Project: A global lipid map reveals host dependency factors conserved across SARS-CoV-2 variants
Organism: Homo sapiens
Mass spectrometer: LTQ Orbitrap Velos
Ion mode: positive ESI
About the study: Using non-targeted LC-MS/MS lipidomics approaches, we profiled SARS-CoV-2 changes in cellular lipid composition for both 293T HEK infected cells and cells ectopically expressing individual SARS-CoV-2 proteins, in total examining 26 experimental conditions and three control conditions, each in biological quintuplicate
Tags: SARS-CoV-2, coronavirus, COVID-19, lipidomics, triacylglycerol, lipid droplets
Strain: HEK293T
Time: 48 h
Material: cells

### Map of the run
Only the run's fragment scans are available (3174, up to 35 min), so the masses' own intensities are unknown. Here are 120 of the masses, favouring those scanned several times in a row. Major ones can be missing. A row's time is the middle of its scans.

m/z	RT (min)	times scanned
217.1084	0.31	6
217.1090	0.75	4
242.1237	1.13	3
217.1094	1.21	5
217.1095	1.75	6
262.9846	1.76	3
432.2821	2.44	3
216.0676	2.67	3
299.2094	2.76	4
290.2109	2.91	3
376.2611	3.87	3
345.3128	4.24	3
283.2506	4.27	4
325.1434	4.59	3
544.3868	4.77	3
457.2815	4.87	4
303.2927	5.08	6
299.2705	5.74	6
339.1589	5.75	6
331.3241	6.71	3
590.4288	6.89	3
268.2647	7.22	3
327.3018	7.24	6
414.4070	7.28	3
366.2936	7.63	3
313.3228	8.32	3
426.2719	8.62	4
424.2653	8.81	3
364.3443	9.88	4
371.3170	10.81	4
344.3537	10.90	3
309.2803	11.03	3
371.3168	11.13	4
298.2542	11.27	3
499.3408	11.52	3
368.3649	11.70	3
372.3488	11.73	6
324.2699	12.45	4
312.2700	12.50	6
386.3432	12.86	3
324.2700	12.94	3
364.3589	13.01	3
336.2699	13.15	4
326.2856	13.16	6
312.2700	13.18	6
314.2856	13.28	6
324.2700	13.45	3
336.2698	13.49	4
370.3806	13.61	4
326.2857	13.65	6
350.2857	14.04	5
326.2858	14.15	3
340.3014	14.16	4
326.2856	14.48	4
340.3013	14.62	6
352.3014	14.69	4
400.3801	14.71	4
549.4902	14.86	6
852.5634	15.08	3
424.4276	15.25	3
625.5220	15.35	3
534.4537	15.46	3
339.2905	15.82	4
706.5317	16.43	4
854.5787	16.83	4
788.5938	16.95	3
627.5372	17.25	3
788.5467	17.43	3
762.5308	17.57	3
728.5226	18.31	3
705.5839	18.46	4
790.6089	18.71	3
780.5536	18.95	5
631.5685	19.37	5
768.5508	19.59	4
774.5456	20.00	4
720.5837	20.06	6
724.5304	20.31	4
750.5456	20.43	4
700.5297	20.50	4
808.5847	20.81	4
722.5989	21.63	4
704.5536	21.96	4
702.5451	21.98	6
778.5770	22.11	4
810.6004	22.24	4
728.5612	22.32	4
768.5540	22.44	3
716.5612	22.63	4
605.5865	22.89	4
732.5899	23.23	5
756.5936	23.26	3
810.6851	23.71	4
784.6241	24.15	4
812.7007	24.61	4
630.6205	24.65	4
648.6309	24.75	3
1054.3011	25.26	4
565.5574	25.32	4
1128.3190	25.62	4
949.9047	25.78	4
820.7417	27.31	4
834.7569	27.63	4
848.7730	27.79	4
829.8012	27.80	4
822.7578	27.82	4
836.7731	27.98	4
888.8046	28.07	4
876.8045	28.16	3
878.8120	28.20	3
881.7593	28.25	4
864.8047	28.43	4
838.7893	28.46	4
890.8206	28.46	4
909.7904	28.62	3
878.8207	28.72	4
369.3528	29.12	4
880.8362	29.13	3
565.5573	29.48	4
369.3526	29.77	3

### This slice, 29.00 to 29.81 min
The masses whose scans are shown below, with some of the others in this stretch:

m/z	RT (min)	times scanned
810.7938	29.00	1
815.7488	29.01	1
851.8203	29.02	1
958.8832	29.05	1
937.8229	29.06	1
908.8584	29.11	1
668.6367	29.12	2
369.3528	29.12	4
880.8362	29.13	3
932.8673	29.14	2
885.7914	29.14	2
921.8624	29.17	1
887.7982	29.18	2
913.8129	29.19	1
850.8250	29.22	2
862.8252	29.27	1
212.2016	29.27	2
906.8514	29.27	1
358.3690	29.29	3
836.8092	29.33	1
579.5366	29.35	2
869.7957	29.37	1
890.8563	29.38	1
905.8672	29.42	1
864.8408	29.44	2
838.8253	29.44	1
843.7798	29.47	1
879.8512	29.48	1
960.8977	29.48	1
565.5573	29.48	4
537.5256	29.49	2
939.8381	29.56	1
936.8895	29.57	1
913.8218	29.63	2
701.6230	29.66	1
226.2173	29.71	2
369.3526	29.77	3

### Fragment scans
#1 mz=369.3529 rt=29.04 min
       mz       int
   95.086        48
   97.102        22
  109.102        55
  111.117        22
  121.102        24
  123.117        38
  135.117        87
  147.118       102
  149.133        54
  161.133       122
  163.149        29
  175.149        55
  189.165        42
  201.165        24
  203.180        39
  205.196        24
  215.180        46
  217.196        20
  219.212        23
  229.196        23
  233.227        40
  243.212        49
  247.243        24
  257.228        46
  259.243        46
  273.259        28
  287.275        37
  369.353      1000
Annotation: Composition C27H45+; not identified further. (p = 1.00).
Peak assignments: 369.353 precursor; 287.275 C21H35+; 273.259 C20H33+; 259.243 C19H31+; 257.228 C19H29+; 247.243 C18H31+; 243.212 C18H27+; 233.227 C17H29+; 229.196 C17H25+; 219.212 C16H27+; 217.196 C16H25+; 215.180 C16H23+; 205.196 C15H25+; 203.180 C15H23+; 201.165 C15H21+; 189.165 C14H21+; 175.149 C13H19+; 163.149 C12H19+; 161.133 C12H17+; 149.133 C11H17+; 147.118 C11H15+; 135.117 C10H15+; 123.117 C9H15+; 121.102 C9H13+; 111.117 C8H15+; 109.102 C8H13+; 97.102 C7H13+; 95.086 C7H11+

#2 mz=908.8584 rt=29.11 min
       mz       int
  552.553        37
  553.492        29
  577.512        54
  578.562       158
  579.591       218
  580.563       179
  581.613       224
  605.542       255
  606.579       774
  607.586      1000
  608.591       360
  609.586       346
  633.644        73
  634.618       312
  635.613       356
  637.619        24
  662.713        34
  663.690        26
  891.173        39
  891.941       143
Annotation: Composition C57H112NO6+; not identified further. What was isolated is the M+2 isotope of that ion.

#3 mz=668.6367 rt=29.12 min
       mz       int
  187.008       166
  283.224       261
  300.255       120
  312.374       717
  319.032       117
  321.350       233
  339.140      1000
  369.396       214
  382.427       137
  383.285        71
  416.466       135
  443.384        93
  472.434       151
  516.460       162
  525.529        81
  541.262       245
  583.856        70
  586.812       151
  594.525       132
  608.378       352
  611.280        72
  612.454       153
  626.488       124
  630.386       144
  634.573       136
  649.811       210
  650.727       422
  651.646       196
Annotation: Ion formula probably C45H82NO2+.

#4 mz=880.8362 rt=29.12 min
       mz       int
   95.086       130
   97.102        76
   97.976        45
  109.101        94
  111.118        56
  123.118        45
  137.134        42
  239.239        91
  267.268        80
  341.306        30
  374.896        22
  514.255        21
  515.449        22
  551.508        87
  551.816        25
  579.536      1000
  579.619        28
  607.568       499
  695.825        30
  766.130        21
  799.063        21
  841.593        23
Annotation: triacylglycerol; TG 52:0; C55H106O6; [M+NH4]+.
Peak assignments: 607.568 C39H75O4+; 579.536 C37H71O4+; 137.134 C10H17+; 123.118 C9H15+; 111.118 C8H15+; 109.101 C8H13+; 97.102 C7H13+; 95.086 C7H11+

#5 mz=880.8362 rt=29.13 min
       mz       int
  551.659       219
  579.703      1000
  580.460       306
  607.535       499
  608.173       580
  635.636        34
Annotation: Ion formula probably C55H110NO6+. Much of the strong signal is not assigned to this ion.

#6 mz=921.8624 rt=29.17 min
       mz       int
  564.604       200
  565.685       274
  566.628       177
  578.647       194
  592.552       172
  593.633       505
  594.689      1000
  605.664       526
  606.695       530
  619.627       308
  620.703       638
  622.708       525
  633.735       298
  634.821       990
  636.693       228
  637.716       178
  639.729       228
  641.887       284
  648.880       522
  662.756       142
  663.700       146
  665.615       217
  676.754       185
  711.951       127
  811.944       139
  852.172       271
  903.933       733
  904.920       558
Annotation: Ion formula probably C57H113N2O6+. Another ion of the same compound would help confirm this.

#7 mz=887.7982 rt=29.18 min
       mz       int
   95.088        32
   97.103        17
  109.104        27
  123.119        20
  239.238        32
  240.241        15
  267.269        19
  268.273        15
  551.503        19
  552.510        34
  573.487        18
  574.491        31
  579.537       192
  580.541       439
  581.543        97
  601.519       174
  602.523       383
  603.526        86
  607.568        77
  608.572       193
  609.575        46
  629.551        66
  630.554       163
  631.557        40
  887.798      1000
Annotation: Composition C55H106NaO6+; not identified further. What was isolated is the M+2 isotope of that ion.

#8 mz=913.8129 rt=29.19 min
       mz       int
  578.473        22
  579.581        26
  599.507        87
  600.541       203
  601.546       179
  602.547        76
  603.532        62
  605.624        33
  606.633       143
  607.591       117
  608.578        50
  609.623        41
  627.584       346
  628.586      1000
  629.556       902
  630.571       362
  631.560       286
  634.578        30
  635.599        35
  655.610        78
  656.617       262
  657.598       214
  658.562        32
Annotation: Ion formula probably C57H108NaO6+. What was isolated is the M+2 isotope of that ion.

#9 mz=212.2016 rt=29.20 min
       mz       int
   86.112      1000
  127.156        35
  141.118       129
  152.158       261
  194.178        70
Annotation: Ion formula probably C13H26NO+. This scan alone may not settle the call. Much of the strong signal is not assigned to this ion.

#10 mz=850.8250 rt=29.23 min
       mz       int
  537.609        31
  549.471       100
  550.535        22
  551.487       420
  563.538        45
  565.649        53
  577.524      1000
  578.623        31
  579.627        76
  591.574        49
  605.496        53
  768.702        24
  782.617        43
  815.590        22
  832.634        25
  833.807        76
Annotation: Ion formula probably C54H108NO5+. Much of the strong signal is not assigned to this ion.

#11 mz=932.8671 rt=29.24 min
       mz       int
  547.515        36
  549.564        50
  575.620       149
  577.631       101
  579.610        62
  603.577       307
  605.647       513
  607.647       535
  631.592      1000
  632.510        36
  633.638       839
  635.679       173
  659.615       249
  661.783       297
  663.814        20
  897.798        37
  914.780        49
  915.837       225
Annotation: Composition C59H114NO6+; not identified further.

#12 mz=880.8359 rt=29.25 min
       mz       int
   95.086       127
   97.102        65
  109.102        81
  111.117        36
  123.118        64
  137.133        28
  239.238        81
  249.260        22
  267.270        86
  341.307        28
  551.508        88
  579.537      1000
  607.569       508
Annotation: Lipid: TG 52:0 (C55H106O6, [M+NH4]+).
Peak assignments: 607.569 C39H75O4+; 579.537 C37H71O4+; 267.270 C18H35O+; 239.238 C16H31O+; 123.118 C9H15+; 109.102 C8H13+; 97.102 C7H13+; 95.086 C7H11+

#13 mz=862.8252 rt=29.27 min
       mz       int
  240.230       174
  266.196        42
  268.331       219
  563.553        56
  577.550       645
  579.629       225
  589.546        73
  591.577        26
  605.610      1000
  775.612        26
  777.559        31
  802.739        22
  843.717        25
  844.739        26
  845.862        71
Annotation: Ion formula probably C55H108NO5+.

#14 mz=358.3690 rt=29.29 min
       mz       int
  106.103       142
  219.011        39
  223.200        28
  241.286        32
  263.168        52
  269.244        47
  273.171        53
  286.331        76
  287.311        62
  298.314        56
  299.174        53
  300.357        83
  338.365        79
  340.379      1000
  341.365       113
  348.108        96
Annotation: Composition C22H48NO2+; not identified further. Much of the strong signal is not assigned to this ion.

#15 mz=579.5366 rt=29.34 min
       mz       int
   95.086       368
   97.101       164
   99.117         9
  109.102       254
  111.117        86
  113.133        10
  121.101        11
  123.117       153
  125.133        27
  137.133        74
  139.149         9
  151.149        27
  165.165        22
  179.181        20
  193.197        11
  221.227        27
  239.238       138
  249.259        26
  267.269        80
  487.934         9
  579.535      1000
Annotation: Composition C37H71O4+; not identified further. (p = 1.00). Class: Glycerolipids.
Peak assignments: 579.535 precursor; 267.269 C18H35O+; 249.259 C18H33+; 239.238 C16H31O+; 221.227 C16H29+; 179.181 C13H23+; 165.165 C12H21+; 151.149 C11H19+; 137.133 C10H17+; 125.133 C9H17+; 123.117 C9H15+; 111.117 C8H15+; 109.102 C8H13+; 97.101 C7H13+; 95.086 C7H11+

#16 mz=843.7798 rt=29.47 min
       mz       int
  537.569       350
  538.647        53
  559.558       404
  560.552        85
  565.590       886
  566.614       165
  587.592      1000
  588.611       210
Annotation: Ion formula probably C53H104NaO5+. Another ion of the same compound would help confirm this.

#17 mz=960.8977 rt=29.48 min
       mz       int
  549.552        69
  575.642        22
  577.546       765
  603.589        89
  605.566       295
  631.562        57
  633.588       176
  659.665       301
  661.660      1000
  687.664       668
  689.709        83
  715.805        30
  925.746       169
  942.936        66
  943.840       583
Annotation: Ion formula probably C61H118NO6+.

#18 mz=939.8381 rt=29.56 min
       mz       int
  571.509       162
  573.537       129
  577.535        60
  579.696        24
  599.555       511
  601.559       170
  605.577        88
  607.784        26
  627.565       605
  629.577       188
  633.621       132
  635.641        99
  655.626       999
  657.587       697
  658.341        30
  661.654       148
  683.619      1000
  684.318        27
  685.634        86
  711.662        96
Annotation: Ion formula probably C59H112NaO6+.
Peak assignments: 685.634 C42H85O6+; 683.619 C42H83O6+; 661.654 C44H85O3+; 657.587 C43H77O4+; 655.626 C41H83O5+; 633.621 C42H81O3+; 577.535 C39H70NaO+; 571.509 C36H68NaO3+

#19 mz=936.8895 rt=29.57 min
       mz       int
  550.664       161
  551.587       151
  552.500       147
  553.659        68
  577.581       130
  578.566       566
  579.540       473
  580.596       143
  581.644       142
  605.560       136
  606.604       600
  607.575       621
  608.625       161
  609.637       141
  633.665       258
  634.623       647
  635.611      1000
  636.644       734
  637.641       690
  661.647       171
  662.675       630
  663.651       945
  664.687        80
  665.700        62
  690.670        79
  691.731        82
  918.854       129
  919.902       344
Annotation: Ion formula probably C59H116NO6+. What was isolated is the M+2 isotope of that ion.

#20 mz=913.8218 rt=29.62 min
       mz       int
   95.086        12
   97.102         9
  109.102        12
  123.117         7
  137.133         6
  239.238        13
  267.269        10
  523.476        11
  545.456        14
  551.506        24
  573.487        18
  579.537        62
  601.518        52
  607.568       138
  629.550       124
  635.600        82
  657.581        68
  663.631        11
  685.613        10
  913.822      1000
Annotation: C57H110NaO6+; most likely C57H110O6 as [M+Na]+. No structure assigned. (p = 0.98). Class: Glycerolipids.
Peak assignments: 913.822 precursor; 685.613 C43H82NaO4+; 657.581 C41H78NaO4+; 635.600 C41H79O4+; 629.550 C39H74NaO4+; 601.518 C37H70NaO4+; 579.537 C37H71O4+; 573.487 C35H66NaO4+; 551.506 C35H67O4+; 545.456 C33H62NaO4+; 523.476 C33H63O4+; 267.269 C18H35O+; 239.238 C16H31O+; 137.133 C10H17+; 123.117 C9H15+; 109.102 C8H13+; 97.102 C7H13+; 95.086 C7H11+

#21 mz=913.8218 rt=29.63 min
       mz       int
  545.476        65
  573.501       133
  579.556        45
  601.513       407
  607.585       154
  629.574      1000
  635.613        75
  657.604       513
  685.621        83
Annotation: C57H110NaO6+; most likely C57H110O6 as [M+Na]+. No structure assigned. (p = 0.91). Class: Glycerolipids. This scan alone may not settle the call.
Peak assignments: 657.604 C40H81O6+; 635.613 C43H80NaO+; 629.574 C38H77O6+

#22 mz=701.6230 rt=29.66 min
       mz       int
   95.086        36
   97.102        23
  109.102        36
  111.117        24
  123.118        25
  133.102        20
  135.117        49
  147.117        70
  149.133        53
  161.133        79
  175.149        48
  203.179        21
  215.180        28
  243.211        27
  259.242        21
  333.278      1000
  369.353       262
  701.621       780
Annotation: A weak lead: CE 20:1, C47H82O2, [M+Na]+. (p = 0.58).
Peak assignments: 701.621 precursor; 369.353 C27H45+; 333.278 C20H38NaO2+; 175.149 C13H19+; 161.133 C12H17+; 149.133 C11H17+; 147.117 C11H15+; 135.117 C10H15+

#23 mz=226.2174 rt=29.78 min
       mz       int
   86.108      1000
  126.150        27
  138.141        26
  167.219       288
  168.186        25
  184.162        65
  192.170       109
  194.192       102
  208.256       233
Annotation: Ion formula probably C14H28NO+. This scan alone may not settle the call. (p = 0.77).
Peak assignments: 194.192 C13H24N+

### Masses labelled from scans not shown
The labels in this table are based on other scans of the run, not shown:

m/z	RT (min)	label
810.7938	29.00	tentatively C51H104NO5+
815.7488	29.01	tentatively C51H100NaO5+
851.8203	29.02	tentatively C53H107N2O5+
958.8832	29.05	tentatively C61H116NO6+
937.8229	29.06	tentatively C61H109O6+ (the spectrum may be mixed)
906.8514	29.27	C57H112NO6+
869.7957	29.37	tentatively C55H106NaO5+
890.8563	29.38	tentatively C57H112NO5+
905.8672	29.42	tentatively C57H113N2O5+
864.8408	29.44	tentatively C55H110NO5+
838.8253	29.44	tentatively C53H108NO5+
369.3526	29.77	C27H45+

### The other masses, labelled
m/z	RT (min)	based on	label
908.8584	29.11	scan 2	perhaps an isotope peak of C57H112NO6+
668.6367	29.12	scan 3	tentatively C45H82NO2+
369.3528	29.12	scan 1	C27H45+
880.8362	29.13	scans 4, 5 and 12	TG 52:0, C55H106O6 [M+NH4]+
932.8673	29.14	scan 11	probably C59H114NO6+
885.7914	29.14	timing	probably [M+Na]+ of the molecule that gives 880.8362 (TG 52:0)
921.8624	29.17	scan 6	tentatively C57H113N2O6+
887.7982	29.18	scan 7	perhaps an isotope peak of C55H106NaO6+
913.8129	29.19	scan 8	perhaps an isotope peak of C57H108NaO6+
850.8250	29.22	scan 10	tentatively C54H108NO5+ (the spectrum may be mixed)
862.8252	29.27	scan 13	tentatively C55H108NO5+
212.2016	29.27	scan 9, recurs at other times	tentatively C13H26NO+ (the spectrum may be mixed) (perhaps background, or a peak's tail)
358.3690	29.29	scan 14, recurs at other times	probably C22H48NO2+ (the spectrum may be mixed) (perhaps background, or a peak's tail)
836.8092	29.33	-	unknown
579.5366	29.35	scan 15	C37H71O4+
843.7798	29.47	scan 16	tentatively C53H104NaO5+
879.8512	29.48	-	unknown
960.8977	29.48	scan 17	tentatively C61H118NO6+
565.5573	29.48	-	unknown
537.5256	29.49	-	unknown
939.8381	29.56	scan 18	tentatively C59H112NaO6+
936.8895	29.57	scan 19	perhaps an isotope peak of C59H116NO6+
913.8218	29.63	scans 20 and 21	probably C57H110O6 [M+Na]+
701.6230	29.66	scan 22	tentatively CE 20:1, C47H82O2 [M+Na]+
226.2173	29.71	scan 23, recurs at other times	tentatively C14H28NO+ (perhaps background, or a peak's tail)

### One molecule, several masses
- At 29.13 min, 2 masses probably come from one molecule, TG 52:0 (C55H106O6): 880.8362 [M+NH4]+ and 885.7914 [M+Na]+.